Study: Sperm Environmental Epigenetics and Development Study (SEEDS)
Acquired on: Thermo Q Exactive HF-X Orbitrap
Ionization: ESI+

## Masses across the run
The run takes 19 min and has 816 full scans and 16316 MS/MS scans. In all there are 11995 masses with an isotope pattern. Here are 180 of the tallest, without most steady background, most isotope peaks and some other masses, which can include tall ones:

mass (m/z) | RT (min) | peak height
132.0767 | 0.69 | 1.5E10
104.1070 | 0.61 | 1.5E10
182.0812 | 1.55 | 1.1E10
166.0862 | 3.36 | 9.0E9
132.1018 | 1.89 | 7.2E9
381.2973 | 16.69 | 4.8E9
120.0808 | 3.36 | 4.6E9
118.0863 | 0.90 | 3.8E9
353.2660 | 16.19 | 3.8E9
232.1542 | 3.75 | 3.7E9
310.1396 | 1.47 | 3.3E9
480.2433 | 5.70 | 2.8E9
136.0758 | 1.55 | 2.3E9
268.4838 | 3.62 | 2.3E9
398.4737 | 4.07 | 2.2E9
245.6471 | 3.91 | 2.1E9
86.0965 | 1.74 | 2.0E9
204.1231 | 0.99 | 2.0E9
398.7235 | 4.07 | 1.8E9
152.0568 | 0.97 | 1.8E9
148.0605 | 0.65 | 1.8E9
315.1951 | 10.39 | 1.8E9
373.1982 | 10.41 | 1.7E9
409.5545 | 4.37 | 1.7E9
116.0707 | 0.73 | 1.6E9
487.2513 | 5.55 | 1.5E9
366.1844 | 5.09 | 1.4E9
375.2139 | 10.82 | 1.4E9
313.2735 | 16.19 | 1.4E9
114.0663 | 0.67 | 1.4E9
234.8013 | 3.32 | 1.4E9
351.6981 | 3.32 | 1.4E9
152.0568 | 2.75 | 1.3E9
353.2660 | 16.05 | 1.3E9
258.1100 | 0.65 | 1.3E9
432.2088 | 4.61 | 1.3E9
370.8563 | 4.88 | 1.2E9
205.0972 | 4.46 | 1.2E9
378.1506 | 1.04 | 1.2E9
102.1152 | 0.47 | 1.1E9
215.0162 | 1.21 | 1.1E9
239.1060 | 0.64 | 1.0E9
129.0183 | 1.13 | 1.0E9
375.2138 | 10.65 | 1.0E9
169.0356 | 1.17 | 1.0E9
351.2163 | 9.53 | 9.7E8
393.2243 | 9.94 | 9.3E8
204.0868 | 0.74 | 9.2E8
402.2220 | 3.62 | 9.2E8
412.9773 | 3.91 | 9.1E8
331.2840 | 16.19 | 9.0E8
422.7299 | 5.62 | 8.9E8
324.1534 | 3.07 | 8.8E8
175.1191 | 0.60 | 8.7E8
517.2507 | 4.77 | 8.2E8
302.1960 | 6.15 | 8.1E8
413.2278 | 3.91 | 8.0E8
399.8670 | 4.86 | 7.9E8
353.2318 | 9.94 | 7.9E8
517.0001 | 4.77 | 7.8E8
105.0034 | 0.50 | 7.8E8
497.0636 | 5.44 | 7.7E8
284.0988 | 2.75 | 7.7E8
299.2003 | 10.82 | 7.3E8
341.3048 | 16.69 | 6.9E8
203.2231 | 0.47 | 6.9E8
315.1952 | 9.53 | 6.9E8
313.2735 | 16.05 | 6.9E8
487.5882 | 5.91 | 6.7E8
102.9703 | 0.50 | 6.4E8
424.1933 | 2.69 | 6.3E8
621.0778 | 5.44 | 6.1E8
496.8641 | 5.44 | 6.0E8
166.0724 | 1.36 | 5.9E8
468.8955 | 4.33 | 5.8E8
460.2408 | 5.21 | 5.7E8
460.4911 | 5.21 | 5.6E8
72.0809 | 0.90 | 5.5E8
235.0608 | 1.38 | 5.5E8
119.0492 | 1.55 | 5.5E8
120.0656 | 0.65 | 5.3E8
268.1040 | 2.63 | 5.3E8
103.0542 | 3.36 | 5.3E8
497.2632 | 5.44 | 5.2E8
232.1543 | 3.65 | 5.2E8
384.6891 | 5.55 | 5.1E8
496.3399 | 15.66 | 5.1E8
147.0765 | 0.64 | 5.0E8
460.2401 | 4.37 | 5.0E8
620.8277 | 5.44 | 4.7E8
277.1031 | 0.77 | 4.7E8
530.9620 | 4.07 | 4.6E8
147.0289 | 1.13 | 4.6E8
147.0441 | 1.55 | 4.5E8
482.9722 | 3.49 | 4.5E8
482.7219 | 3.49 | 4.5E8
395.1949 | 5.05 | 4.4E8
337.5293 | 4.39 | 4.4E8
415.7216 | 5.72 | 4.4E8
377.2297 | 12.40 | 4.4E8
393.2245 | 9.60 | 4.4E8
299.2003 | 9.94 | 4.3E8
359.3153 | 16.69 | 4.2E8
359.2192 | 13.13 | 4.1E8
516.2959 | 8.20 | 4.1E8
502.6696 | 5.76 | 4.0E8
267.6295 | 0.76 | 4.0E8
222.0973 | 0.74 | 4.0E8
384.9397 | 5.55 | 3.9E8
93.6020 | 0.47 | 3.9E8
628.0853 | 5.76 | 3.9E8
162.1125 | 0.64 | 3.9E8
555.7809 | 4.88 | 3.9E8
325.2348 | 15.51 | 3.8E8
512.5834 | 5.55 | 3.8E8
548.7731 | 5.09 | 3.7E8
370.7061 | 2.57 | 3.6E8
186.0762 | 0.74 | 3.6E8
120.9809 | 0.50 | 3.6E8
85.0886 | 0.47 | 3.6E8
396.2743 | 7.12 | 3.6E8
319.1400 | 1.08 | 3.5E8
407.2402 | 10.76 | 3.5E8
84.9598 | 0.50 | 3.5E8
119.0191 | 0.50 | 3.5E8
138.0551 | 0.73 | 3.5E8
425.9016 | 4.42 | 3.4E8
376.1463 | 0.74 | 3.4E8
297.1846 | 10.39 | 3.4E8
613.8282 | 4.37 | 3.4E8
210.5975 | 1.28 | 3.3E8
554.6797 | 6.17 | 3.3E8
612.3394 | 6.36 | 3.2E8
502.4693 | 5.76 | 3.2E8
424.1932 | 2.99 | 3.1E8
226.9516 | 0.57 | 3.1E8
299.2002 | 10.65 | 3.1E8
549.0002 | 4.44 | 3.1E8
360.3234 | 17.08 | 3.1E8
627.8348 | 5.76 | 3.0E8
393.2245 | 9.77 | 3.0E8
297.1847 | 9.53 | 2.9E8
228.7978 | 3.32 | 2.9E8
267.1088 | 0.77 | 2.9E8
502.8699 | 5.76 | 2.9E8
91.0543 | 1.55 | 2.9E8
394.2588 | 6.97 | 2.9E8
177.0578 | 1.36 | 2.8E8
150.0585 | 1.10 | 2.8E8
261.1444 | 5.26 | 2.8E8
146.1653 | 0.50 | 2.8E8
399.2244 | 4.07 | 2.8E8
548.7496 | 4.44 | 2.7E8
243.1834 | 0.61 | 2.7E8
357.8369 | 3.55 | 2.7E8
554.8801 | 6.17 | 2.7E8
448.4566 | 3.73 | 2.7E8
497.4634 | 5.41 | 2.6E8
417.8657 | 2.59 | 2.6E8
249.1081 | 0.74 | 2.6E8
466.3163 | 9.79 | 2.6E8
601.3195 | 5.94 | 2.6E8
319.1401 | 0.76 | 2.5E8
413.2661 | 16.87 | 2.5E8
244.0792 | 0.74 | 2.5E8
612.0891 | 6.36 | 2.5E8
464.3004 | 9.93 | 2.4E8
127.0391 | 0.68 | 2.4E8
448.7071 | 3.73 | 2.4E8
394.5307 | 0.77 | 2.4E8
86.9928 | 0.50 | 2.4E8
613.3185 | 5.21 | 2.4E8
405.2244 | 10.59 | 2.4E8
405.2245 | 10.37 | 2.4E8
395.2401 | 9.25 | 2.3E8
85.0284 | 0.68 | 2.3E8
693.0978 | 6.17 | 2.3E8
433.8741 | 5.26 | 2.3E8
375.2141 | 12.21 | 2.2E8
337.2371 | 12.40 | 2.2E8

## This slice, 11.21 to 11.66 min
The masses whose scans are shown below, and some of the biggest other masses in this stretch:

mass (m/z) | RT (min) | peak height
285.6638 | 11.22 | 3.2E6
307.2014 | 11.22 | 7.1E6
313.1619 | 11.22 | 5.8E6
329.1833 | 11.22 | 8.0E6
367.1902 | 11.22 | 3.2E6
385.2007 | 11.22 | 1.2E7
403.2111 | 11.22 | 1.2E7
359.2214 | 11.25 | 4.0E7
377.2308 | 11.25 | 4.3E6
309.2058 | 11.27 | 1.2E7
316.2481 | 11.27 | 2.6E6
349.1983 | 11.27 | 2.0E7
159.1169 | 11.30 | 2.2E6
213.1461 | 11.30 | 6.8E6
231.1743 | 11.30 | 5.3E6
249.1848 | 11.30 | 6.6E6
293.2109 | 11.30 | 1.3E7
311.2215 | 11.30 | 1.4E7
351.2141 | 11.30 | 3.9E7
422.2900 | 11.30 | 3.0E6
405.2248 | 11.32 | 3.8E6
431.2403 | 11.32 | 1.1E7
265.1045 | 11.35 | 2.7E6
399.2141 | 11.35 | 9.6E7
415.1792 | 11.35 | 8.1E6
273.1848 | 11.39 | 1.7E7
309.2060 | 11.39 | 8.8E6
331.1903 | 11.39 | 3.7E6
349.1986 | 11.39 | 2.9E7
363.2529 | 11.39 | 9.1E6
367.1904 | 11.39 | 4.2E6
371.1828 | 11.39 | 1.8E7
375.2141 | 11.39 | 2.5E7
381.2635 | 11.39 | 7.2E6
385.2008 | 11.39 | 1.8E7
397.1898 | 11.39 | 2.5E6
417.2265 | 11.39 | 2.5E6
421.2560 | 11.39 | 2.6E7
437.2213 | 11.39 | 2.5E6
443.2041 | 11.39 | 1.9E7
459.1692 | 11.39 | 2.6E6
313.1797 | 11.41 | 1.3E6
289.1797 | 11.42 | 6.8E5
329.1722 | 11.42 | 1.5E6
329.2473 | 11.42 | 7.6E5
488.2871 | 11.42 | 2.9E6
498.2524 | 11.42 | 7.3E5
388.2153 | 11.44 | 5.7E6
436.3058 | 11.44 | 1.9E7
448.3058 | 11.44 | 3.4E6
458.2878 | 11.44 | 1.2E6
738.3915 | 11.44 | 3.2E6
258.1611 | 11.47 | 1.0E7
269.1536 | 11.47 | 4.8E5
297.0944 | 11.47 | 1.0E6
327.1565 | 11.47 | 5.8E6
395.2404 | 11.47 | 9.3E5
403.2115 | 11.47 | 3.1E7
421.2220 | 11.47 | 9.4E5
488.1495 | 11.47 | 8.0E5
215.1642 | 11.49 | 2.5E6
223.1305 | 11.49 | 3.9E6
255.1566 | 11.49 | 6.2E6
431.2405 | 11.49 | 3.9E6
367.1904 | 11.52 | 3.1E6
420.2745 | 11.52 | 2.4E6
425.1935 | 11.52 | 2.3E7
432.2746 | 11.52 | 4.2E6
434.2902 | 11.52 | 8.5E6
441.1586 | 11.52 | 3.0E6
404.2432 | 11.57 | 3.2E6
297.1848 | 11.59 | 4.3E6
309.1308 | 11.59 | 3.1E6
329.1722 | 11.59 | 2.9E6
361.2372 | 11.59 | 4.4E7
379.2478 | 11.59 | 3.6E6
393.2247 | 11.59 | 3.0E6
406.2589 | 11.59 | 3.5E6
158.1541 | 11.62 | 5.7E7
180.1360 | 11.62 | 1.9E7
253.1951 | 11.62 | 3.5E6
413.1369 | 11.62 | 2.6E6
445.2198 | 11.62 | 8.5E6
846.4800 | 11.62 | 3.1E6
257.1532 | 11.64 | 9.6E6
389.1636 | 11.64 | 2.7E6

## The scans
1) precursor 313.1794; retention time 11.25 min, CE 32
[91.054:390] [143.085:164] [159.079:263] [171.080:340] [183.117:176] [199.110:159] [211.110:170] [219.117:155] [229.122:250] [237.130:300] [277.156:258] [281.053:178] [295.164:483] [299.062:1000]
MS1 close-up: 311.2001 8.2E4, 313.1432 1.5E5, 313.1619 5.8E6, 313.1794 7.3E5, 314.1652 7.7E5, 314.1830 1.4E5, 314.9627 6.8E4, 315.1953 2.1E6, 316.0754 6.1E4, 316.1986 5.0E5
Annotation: Fragments with one fitting formula: 91.054 C7H7+. Commonly read as 91.054 (benzyl or tropylium), though other structures fit. The spectrum may be mixed.

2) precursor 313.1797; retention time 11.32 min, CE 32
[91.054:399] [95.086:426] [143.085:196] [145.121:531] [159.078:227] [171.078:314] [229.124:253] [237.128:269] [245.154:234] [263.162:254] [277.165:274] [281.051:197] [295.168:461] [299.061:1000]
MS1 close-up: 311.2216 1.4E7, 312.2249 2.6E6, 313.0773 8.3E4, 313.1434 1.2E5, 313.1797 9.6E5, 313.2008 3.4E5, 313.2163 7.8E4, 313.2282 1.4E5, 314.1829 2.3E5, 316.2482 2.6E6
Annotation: Fragments with one fitting formula: 143.085 C11H11+, 95.086 C7H11+, 91.054 C7H7+. Commonly read as 91.054 (benzyl or tropylium), though other structures fit.

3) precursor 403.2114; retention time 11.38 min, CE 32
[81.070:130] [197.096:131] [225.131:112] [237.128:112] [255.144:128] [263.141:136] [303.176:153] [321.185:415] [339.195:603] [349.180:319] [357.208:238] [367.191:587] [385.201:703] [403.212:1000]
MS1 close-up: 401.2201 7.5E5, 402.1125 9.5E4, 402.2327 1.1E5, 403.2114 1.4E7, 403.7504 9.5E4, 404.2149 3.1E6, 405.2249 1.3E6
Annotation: Ion formula C23H31O6+; adduct and structure open. Confidence 0.99.
Peak formulas, by exact mass:
- 81.070 = C6H9+
- 197.096 = C14H13O+
- 237.128 = C17H17O+
- 321.185 = C22H25O2+
- 339.195 = C22H27O3+ loss of CH2O2 + H2O
- 349.180 = C23H25O3+ loss of 3 H2O
- 357.208 = C22H29O4+ loss of CH2O2
- 367.191 = C23H27O4+ loss of 2 H2O
- 385.201 = C23H29O5+ loss of H2O
- 403.212 = C23H31O6+ precursor

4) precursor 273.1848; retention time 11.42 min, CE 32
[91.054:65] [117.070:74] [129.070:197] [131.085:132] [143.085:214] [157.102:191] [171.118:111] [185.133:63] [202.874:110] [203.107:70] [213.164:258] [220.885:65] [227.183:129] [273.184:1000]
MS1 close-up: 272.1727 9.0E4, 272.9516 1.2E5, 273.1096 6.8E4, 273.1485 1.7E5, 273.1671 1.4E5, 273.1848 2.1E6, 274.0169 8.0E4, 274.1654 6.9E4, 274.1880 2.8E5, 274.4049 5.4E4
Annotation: Ion formula C18H25O2+; adduct and structure open. Confidence 0.99.
Peak formulas, by exact mass:
- 91.054 = C7H7+
- 117.070 = C9H9+
- 129.070 = C10H9+
- 131.085 = C10H11+
- 143.085 = C11H11+
- 157.102 = C12H13+
- 171.118 = C13H15+
- 185.133 = C14H17+ loss of C4H8O2
- 203.107 = C13H15O2+ loss of C5H10
- 213.164 = C16H21+ loss of C2H4O2
- 273.184 = C18H25O2+ precursor

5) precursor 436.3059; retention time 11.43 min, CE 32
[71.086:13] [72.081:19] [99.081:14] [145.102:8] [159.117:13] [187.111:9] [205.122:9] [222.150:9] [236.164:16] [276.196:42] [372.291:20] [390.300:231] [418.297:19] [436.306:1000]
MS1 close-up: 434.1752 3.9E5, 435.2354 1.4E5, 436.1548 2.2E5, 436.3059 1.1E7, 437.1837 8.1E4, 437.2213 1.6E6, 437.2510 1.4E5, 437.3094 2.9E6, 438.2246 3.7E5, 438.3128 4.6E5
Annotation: Ion formula C25H42NO5+; adduct and structure open. Confidence 0.99.
Peak formulas, by exact mass:
- 71.086 = C5H11+
- 72.081 = C4H10N+
- 99.081 = C6H11O+
- 159.117 = C12H15+
- 276.196 = C17H26NO2+
- 372.291 = C24H38NO2+ loss of CH2O2 + H2O
- 390.300 = C24H40NO3+ loss of CH2O2
- 436.306 = C25H42NO5+ precursor

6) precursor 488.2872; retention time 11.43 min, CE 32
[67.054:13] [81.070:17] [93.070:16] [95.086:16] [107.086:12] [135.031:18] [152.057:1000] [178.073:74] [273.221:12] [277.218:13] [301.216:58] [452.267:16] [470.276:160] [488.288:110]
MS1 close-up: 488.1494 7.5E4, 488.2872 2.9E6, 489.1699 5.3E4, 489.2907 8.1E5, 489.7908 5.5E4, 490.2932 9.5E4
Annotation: C25H38N5O5+; most likely C25H37N5O5 as [M+H]+. No structure assigned. Confidence 0.78.
Peak formulas, by exact mass:
- 152.057 = C5H6N5O+
- 178.073 = C7H8N5O+
- 301.216 = C20H29O2+
- 470.276 = C25H36N5O4+ loss of H2O
- 488.288 = C25H38N5O5+ precursor
Candidates for C25H37N5O5 [M+H]+, with the chance of each:
- CCCCCC(O)C=CC1C(O)CC(=O)C1CCCCCCC(=O)Nc1nc2[nH]cnc2c(=O)[nH]1 (in silico) 21%
- none of these 79%

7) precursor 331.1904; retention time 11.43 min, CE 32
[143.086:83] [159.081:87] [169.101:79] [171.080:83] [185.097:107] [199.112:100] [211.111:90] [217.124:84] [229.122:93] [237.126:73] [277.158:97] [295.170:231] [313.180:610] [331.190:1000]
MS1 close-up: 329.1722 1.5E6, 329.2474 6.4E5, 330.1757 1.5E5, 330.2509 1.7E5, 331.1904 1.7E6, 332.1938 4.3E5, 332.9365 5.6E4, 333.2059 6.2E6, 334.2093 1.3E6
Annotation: Ion formula C20H27O4+; adduct and structure open. Confidence 1.00.
Peak formulas, by exact mass:
- 143.086 = C11H11+
- 159.081 = C11H11O+
- 169.101 = C13H13+
- 171.080 = C12H11O+
- 185.097 = C13H13O+
- 199.112 = C14H15O+
- 229.122 = C15H17O2+
- 295.170 = C20H23O2+ loss of 2 H2O
- 313.180 = C20H25O3+ loss of H2O
- 331.190 = C20H27O4+ precursor

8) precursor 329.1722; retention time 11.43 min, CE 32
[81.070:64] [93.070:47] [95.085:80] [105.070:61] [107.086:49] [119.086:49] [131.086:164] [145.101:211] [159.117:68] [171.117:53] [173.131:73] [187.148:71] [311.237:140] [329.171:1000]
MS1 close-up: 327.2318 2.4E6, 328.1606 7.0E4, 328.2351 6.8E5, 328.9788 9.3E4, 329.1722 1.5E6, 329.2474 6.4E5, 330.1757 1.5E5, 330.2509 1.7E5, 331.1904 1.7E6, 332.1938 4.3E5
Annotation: Ion formula probably C18H26NaO4+. Confidence 0.50.
Peak formulas, by exact mass:
- 81.070 = C6H9+
- 93.070 = C7H9+
- 95.085 = C7H11+
- 105.070 = C8H9+
- 107.086 = C8H11+
- 119.086 = C9H11+
- 131.086 = C10H11+
- 145.101 = C11H13+
- 159.117 = C12H15+
- 171.117 = C13H15+
- 187.148 = C14H19+
- 329.171 = C18H26NaO4+ precursor

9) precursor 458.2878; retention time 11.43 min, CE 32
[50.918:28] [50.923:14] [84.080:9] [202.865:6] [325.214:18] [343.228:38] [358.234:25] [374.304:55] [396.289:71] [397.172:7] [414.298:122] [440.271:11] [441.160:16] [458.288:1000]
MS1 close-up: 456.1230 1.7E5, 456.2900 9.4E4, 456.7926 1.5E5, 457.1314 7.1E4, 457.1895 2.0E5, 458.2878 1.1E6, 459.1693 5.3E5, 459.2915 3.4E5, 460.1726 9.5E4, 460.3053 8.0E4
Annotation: C25H41NNaO5+; most likely C25H41NO5 as [M+Na]+. No structure assigned. Confidence 0.80.
Peak formulas, by exact mass:
- 84.080 = C5H10N+
- 325.214 = C20H30NaO2+
- 343.228 = C22H31O3+
- 374.304 = C22H41NNaO2+ loss of C3O3
- 396.289 = C24H39NNaO2+ loss of CH2O3
- 414.298 = C24H41NNaO3+ loss of CO2
- 458.288 = C25H41NNaO5+ precursor

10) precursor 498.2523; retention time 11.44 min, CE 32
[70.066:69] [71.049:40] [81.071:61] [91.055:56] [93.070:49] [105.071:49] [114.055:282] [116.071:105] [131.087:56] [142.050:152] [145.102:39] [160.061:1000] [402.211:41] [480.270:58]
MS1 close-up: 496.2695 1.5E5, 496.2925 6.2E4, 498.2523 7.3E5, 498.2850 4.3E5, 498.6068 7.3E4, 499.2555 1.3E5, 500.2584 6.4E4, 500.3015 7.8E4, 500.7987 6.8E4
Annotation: Fragments with one fitting formula: 160.061 C6H10NO4+, 142.050 C6H8NO3+, 116.071 C5H10NO2+, 114.055 C5H8NO2+, 91.055 C7H7+, 70.066 C4H8N+.

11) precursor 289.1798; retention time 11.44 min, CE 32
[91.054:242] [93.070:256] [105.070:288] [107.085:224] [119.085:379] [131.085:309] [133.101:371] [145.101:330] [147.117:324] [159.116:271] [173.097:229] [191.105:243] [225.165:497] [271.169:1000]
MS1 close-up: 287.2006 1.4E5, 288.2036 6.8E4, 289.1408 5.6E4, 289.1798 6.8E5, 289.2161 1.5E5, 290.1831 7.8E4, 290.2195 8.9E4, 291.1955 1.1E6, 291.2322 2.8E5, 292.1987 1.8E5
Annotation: Ion formula C18H25O3+; adduct and structure open. Confidence 0.99.
Peak formulas, by exact mass:
- 91.054 = C7H7+
- 93.070 = C7H9+
- 105.070 = C8H9+
- 107.085 = C8H11+
- 119.085 = C9H11+
- 131.085 = C10H11+
- 133.101 = C10H13+
- 145.101 = C11H13+
- 147.117 = C11H15+
- 159.116 = C12H15+
- 271.169 = C18H23O2+ loss of H2O

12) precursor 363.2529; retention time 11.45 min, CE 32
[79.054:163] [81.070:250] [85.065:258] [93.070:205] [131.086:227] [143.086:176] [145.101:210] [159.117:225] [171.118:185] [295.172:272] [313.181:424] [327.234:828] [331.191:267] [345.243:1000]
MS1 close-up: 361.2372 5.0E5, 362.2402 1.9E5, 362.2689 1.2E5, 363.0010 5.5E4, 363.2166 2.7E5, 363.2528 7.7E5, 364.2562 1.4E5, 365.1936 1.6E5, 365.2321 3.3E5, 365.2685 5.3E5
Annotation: Ion formula C22H35O4+; adduct and structure open. Confidence 0.98.
Peak formulas, by exact mass:
- 79.054 = C6H7+
- 81.070 = C6H9+
- 85.065 = C5H9O+
- 93.070 = C7H9+
- 131.086 = C10H11+
- 143.086 = C11H11+
- 145.101 = C11H13+
- 159.117 = C12H15+
- 345.243 = C22H33O3+ loss of H2O

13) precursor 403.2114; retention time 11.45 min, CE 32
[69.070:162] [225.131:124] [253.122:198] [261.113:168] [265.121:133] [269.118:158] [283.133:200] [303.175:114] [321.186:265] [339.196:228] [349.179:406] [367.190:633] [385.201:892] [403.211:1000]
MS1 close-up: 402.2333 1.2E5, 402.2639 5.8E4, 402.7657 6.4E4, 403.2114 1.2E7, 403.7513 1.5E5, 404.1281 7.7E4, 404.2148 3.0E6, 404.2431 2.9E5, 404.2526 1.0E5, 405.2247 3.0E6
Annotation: Ion formula C23H31O6+; adduct and structure open. Confidence 0.99.
Peak formulas, by exact mass:
- 69.070 = C5H9+
- 253.122 = C17H17O2+
- 261.113 = C15H17O4+
- 269.118 = C17H17O3+
- 283.133 = C18H19O3+
- 303.175 = C22H23O+
- 321.186 = C22H25O2+
- 339.196 = C22H27O3+ loss of CH2O2 + H2O
- 349.179 = C23H25O3+ loss of 3 H2O
- 367.190 = C23H27O4+ loss of 2 H2O
- 385.201 = C23H29O5+ loss of H2O
- 403.211 = C23H31O6+ precursor

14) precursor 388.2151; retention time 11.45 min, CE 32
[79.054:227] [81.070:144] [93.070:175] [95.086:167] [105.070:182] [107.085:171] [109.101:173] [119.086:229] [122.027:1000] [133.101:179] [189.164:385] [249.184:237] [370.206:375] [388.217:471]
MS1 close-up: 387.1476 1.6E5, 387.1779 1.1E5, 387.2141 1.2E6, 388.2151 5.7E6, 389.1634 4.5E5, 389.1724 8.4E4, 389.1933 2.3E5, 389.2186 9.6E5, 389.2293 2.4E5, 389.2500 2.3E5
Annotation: C19H34NO5S+; most likely C19H33NO5S as [M+H]+. No structure assigned. Confidence 0.94.
Peak formulas, by exact mass:
- 79.054 = C6H7+
- 81.070 = C6H9+
- 93.070 = C7H9+
- 95.086 = C7H11+
- 105.070 = C8H9+
- 107.085 = C8H11+
- 109.101 = C8H13+
- 119.086 = C9H11+
- 122.027 = C3H8NO2S+
- 133.101 = C10H13+
- 189.164 = C14H21+
- 249.184 = C16H25O2+
- 370.206 = C19H32NO4S+ loss of H2O
- 388.217 = C19H34NO5S+ precursor

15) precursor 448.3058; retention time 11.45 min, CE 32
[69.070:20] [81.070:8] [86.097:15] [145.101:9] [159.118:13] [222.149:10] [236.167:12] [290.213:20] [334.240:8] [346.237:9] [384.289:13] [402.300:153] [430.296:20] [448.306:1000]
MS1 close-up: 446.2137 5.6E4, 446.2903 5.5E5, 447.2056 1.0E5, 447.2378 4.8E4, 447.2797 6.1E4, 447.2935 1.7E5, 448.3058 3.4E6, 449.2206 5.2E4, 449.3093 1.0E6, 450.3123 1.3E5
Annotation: C26H42NO5+; most likely C26H41NO5 as [M+H]+. No structure assigned. Confidence 0.84.
Peak formulas, by exact mass:
- 69.070 = C5H9+
- 81.070 = C6H9+
- 86.097 = C5H12N+
- 145.101 = C11H13+
- 159.118 = C12H15+
- 222.149 = C13H20NO2+
- 346.237 = C21H32NO3+
- 384.289 = C25H38NO2+ loss of CH2O2 + H2O
- 402.300 = C25H40NO3+ loss of CH2O2
- 430.296 = C26H40NO4+ loss of H2O
- 448.306 = C26H42NO5+ precursor

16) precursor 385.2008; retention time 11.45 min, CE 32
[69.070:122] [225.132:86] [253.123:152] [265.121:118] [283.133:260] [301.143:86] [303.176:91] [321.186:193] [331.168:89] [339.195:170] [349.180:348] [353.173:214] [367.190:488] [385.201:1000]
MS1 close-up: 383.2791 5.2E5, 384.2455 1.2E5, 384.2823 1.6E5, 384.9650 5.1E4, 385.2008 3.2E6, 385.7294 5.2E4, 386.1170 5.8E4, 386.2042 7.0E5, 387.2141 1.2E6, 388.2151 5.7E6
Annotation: Ion formula C23H29O5+; adduct and structure open. Confidence 0.96.
Peak formulas, by exact mass:
- 69.070 = C5H9+
- 253.123 = C17H17O2+
- 283.133 = C18H19O3+
- 301.143 = C18H21O4+ loss of C5H8O
- 303.176 = C22H23O+
- 321.186 = C22H25O2+ loss of CH2O2 + H2O
- 339.195 = C22H27O3+ loss of CH2O2
- 349.180 = C23H25O3+ loss of 2 H2O
- 367.190 = C23H27O4+ loss of H2O
- 385.201 = C23H29O5+ precursor

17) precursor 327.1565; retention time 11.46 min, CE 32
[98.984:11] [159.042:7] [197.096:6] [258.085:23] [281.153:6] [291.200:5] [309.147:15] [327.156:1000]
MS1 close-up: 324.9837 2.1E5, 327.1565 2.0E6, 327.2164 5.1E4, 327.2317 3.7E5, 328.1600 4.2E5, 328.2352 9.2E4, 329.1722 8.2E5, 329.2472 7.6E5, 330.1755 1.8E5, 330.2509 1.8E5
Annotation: C18H24NaO4+; most likely C18H24O4 as [M+Na]+. No structure assigned. Confidence 0.88.
Peak formulas, by exact mass:
- 159.042 = C8H8NaO2+
- 197.096 = C14H13O+
- 309.147 = C18H22NaO3+ loss of H2O
- 327.156 = C18H24NaO4+ precursor

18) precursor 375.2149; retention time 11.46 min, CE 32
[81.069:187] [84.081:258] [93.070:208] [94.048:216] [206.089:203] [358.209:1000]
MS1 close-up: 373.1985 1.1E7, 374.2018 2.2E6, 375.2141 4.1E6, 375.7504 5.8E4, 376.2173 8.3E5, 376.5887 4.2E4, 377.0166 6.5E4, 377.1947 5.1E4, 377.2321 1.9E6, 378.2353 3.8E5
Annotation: Fragments with one fitting formula: 93.070 C7H9+, 84.081 C5H10N+. Commonly read as 84.081 (lysine or pipecolate immonium), though other structures fit.

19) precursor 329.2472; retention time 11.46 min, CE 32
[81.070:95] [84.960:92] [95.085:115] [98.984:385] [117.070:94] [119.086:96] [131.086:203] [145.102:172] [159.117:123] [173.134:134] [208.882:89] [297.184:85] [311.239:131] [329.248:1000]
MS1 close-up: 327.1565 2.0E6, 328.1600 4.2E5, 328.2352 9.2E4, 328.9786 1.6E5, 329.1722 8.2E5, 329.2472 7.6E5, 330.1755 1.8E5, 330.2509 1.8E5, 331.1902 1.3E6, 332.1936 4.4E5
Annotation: Ion formula C22H33O2+; adduct and structure open. Confidence 0.98. The spectrum may be mixed.
Peak formulas, by exact mass:
- 81.070 = C6H9+
- 95.085 = C7H11+
- 117.070 = C9H9+
- 119.086 = C9H11+
- 131.086 = C10H11+
- 145.102 = C11H13+
- 159.117 = C12H15+
- 173.134 = C13H17+
- 329.248 = C22H33O2+ precursor

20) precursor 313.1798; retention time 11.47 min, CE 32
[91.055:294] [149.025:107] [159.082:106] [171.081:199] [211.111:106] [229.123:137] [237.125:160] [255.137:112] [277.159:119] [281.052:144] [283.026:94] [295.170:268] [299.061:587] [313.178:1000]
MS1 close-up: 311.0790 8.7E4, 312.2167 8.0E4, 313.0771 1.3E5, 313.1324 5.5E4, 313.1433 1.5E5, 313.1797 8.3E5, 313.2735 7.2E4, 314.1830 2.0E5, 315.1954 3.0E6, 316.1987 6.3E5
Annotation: Mass differences fit H2O to 295.170, 2 H2O to 277.159. Fragments with one fitting formula: 91.055 C7H7+. Commonly read as 91.055 (benzyl or tropylium), though other structures fit.

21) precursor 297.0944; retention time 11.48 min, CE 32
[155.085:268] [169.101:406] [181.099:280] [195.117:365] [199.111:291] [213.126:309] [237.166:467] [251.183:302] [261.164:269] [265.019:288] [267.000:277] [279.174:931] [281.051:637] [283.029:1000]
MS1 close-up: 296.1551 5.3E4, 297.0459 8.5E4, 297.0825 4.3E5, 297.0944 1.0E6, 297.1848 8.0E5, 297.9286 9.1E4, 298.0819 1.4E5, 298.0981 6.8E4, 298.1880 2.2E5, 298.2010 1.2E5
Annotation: Ion formula probably C12H18NaO7+. This spectrum alone may not be enough to confirm it. The spectrum may be mixed.

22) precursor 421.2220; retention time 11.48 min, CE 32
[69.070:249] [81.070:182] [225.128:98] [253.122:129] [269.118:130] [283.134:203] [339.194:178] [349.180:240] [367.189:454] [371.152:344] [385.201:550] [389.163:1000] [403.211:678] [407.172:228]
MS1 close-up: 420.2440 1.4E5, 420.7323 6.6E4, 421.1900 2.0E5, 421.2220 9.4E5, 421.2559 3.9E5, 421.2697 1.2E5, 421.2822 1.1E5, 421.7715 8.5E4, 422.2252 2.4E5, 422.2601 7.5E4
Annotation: C23H33O7+; most likely C23H32O7 as [M+H]+. No structure assigned. The spectrum may be mixed.

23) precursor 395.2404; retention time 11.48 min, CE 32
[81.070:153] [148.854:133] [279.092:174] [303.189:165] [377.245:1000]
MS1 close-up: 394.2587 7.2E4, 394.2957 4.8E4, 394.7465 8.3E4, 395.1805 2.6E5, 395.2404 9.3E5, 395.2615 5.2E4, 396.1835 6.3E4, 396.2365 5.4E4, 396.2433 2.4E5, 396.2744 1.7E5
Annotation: Ion formula probably C20H36NaO6+. A better scan would help confirm this.

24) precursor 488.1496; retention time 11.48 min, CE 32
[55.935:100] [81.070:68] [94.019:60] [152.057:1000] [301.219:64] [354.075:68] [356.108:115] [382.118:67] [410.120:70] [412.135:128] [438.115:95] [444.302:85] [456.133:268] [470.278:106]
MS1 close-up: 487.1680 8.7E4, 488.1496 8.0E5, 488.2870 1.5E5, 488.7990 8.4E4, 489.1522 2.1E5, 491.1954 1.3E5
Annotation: Mass differences fit C5H8O4 to 356.108. Fragments with one fitting formula: 81.070 C6H9+.

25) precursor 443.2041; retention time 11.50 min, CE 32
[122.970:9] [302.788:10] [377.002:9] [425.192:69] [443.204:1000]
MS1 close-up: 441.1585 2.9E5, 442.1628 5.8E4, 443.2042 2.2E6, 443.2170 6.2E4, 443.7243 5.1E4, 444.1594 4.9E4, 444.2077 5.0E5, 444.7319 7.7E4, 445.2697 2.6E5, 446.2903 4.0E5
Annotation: Ion formula probably C23H32NaO7+.

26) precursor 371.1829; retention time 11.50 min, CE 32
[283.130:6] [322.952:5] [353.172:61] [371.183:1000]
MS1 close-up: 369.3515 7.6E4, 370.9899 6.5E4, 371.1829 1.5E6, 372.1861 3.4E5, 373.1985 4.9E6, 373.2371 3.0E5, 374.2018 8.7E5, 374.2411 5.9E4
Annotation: C20H28NaO5+; most likely C20H28O5 as [M+Na]+. No structure assigned. Confidence 0.75.
Peak formulas, by exact mass:
- 283.130 = C16H20NaO3+ loss of C4H8O2
- 353.172 = C20H26NaO4+ loss of H2O
- 371.183 = C20H28NaO5+ precursor
Candidates for C20H28O5 [M+Na]+, with the chance of each:
- Isocohumulone, CC(C)=CCC(=O)C1(O)C(O)=C(C(=O)C(C)C)C(=O)C1CC=C(C)C 8%
- Elisapterosin A, CC1CC2C3C(C)(C)OC4(O)C(=O)C5(O)C(C)CCC1C25C(=O)C34C 3%
- none of these 89%

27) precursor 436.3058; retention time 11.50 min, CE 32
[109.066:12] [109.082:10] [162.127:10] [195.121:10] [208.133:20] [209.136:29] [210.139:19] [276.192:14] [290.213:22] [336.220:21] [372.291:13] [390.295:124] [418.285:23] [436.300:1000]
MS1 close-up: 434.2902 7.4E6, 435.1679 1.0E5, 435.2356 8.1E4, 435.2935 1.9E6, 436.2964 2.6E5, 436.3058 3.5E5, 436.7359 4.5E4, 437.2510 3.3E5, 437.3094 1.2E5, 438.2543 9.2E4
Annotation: Appears at about the same time as scan 9, and together they fit one molecule, C25H41NO5, as [M+Na]+ there and [M+H]+ here. Going by this scan only: Mass differences fit CH2O2 + H2O to 372.291.

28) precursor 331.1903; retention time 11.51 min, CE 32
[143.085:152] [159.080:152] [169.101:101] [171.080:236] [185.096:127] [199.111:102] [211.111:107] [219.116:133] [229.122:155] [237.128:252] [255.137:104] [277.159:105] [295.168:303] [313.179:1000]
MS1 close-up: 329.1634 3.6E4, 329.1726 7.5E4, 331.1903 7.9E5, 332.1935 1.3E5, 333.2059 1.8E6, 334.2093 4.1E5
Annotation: Mass differences fit H2O to 313.179, 3 H2O to 277.159. Fragments with one fitting formula: 169.101 C13H13+.

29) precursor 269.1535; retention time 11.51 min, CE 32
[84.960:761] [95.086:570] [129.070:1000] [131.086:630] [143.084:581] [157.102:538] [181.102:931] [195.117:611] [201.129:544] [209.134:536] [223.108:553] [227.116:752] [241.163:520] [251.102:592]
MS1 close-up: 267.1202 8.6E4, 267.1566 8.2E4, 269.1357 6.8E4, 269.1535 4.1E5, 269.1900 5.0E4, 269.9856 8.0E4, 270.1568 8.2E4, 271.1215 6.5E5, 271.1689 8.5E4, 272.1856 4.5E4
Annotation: Ion formula C18H21O2+; adduct and structure open. Confidence 0.91.
Peak formulas, by exact mass:
- 95.086 = C7H11+
- 129.070 = C10H9+
- 131.086 = C10H11+
- 157.102 = C12H13+
- 181.102 = C14H13+ loss of C4H8O2
- 195.117 = C15H15+ loss of C3H6O2

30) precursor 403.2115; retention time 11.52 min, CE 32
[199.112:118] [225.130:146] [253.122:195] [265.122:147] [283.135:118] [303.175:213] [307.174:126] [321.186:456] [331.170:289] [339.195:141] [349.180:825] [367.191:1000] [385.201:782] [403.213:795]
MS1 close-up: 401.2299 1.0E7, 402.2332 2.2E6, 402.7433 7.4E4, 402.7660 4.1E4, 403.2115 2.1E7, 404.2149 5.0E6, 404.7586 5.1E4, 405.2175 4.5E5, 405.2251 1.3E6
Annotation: Comes out with scan 22, and the two masses fit one molecule, C23H32O7, as [M+H]+ there and [M+H-H2O]+ here. So this ion is probably C23H31O6+.
Peak formulas, by exact mass:
- 199.112 = C14H15O+
- 253.122 = C17H17O2+
- 303.175 = C22H23O+
- 321.186 = C22H25O2+
- 331.170 = C23H23O2+
- 339.195 = C22H27O3+ loss of CH2O2 + H2O
- 349.180 = C23H25O3+ loss of 3 H2O
- 367.191 = C23H27O4+ loss of 2 H2O
- 385.201 = C23H29O5+ loss of H2O
- 403.213 = C23H31O6+ precursor

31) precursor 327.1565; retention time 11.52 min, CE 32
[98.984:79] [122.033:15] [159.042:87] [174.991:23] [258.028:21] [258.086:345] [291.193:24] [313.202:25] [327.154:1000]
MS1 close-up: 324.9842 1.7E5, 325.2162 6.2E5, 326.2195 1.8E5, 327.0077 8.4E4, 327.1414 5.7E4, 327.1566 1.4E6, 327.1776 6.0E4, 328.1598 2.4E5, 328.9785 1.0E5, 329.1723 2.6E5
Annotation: Candidate ion formulas, none certain: C18H24NaO4+, score 0.31.

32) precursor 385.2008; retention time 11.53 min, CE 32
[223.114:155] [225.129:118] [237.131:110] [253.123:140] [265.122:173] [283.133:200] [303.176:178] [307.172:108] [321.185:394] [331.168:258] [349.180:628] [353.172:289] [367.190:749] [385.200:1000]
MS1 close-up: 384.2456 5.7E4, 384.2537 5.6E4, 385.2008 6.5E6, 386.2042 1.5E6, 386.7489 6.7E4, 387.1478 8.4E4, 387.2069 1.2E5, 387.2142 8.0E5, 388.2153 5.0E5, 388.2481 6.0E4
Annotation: Ion formula C23H29O5+; adduct and structure open. Confidence 0.96.
Peak formulas, by exact mass:
- 253.123 = C17H17O2+
- 265.122 = C18H17O2+
- 283.133 = C18H19O3+
- 321.185 = C22H25O2+ loss of CH2O2 + H2O
- 349.180 = C23H25O3+ loss of 2 H2O
- 367.190 = C23H27O4+ loss of H2O
- 385.200 = C23H29O5+ precursor

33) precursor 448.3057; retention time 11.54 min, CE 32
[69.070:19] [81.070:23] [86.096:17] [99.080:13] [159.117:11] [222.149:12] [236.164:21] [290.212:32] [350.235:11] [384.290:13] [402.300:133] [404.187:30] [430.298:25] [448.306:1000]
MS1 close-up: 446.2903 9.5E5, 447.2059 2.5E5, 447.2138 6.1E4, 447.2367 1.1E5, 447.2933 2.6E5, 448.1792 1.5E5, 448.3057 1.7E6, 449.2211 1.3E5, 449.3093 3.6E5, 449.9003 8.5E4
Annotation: Ion formula C26H42NO5+; adduct and structure open. Confidence 1.00.
Peak formulas, by exact mass:
- 69.070 = C5H9+
- 81.070 = C6H9+
- 86.096 = C5H12N+
- 99.080 = C6H11O+
- 159.117 = C12H15+
- 222.149 = C13H20NO2+
- 236.164 = C14H22NO2+
- 290.212 = C18H28NO2+
- 384.290 = C25H38NO2+ loss of CH2O2 + H2O
- 402.300 = C25H40NO3+ loss of CH2O2
- 448.306 = C26H42NO5+ precursor

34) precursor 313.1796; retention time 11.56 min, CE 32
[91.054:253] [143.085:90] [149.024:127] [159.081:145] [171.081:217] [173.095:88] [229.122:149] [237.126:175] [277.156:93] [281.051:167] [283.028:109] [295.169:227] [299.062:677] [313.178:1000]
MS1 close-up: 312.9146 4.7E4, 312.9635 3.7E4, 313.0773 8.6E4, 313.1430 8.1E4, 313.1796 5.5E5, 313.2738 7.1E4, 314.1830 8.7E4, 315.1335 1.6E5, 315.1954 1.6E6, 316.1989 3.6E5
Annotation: Mass differences fit H2O to 295.169. Fragments with one fitting formula: 143.085 C11H11+, 91.054 C7H7+. Commonly read as 91.054 (benzyl or tropylium), though other structures fit.

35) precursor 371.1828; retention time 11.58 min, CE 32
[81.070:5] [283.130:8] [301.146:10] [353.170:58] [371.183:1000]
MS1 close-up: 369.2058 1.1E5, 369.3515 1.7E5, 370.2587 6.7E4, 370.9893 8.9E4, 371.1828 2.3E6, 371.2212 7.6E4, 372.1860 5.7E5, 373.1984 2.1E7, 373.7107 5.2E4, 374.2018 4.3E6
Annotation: Ion formula probably C20H28NaO5+. A better scan would help confirm this.

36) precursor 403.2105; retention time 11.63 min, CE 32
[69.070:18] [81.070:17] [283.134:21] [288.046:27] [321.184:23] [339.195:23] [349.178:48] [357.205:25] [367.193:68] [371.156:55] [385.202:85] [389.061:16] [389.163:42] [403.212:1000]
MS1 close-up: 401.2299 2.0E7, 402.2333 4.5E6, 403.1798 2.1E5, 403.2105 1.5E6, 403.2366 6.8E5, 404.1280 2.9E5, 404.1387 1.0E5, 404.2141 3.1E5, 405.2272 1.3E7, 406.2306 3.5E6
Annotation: Appears at about the same time as scan 22, and the two masses fit one molecule, C23H32O7, as [M+H]+ there and [M+H-H2O]+ here. The ion is then C23H31O6+.

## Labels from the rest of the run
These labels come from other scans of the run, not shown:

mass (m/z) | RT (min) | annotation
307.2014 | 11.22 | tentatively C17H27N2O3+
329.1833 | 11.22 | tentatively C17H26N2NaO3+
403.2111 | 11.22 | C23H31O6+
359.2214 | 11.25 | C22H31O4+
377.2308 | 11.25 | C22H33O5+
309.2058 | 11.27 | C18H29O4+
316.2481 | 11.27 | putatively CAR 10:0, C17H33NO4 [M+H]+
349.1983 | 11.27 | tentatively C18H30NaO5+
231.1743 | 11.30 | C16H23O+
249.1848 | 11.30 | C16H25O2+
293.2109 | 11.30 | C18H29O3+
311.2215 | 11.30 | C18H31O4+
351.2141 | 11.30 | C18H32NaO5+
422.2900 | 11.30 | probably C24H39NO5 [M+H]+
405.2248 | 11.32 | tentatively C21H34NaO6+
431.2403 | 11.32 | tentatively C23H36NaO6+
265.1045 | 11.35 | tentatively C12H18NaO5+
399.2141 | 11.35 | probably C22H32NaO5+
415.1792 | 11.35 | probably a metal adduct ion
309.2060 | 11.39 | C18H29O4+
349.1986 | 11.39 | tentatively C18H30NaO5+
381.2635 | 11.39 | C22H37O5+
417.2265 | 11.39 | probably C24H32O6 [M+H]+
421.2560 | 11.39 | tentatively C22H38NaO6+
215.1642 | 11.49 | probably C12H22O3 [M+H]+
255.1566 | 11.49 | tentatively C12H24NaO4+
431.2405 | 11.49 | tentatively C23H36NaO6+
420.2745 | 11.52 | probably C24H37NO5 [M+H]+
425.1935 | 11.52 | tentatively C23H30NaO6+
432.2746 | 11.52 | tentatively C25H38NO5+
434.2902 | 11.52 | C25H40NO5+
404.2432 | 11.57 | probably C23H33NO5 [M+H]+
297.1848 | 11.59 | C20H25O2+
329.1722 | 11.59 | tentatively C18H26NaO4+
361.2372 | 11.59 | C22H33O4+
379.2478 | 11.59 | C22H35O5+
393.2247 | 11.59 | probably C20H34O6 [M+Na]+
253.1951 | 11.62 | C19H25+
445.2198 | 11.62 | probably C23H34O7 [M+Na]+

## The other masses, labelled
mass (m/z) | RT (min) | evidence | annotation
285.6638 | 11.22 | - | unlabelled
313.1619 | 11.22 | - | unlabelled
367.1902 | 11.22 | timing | probably [M+H-2H2O]+ of the molecule that gives 403.2111 (C23H30O6)
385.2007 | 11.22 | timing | probably [M+H-H2O]+ of the molecule that gives 403.2111 (C23H30O6)
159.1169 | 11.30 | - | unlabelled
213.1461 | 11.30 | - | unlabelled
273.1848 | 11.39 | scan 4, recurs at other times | C18H25O2+ (perhaps background, or a peak's tail)
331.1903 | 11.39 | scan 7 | C20H27O4+
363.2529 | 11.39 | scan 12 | C22H35O4+
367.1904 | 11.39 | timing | probably an in-source fragment of the molecule that gives 385.2008 (C23H29O5+)
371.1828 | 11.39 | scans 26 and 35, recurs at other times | probably C20H28O5 [M+Na]+ (perhaps background, or a peak's tail)
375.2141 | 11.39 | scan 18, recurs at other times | unlabelled (perhaps background, or a peak's tail)
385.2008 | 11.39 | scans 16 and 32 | C23H29O5+
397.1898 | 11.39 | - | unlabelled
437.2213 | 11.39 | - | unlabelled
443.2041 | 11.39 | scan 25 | tentatively C23H32NaO7+
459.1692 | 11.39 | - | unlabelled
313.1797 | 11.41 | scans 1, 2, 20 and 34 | unlabelled
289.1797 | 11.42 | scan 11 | C18H25O3+
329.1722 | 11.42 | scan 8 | tentatively C18H26NaO4+
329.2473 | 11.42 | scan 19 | C22H33O2+ (the spectrum may be mixed)
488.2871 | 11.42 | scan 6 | probably C25H37N5O5 [M+H]+
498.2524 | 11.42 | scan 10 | unlabelled
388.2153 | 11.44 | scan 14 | probably C19H33NO5S [M+H]+
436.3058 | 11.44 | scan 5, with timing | probably [M+H]+ of the molecule that gives 458.2878 (C25H41NO5)
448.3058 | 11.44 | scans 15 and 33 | probably C26H41NO5 [M+H]+
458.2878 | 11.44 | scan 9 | probably C25H41NO5 [M+Na]+
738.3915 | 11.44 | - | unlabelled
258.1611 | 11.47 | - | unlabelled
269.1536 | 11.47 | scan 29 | C18H21O2+
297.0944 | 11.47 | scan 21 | tentatively C12H18NaO7+ (the spectrum may be mixed)
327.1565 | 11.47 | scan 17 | probably C18H24O4 [M+Na]+
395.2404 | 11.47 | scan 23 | tentatively C20H36NaO6+
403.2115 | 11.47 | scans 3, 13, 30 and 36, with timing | probably [M+H-H2O]+ of the molecule that gives 421.2220 (C23H32O7)
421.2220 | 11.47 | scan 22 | probably C23H32O7 [M+H]+ (the spectrum may be mixed)
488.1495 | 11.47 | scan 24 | unlabelled
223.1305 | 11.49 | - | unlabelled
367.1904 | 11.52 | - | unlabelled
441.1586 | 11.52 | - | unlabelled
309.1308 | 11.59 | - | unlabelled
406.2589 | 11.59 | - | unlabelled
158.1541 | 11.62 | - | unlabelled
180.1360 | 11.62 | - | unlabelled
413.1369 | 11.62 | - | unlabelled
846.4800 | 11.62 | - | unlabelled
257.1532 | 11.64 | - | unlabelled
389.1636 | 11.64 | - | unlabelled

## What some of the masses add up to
- At 11.22 min, 3 masses probably come from one molecule, C23H30O6: 403.2111 [M+H]+, 385.2007 [M+H-H2O]+ and 367.1902 [M+H-2H2O]+.
- At 11.44 min, 2 masses probably come from one molecule, C25H41NO5: 458.2878 [M+Na]+ and 436.3058 [M+H]+.
- At 11.47 min, 2 masses probably come from one molecule, C23H32O7: 421.2220 [M+H]+ and 403.2115 [M+H-H2O]+.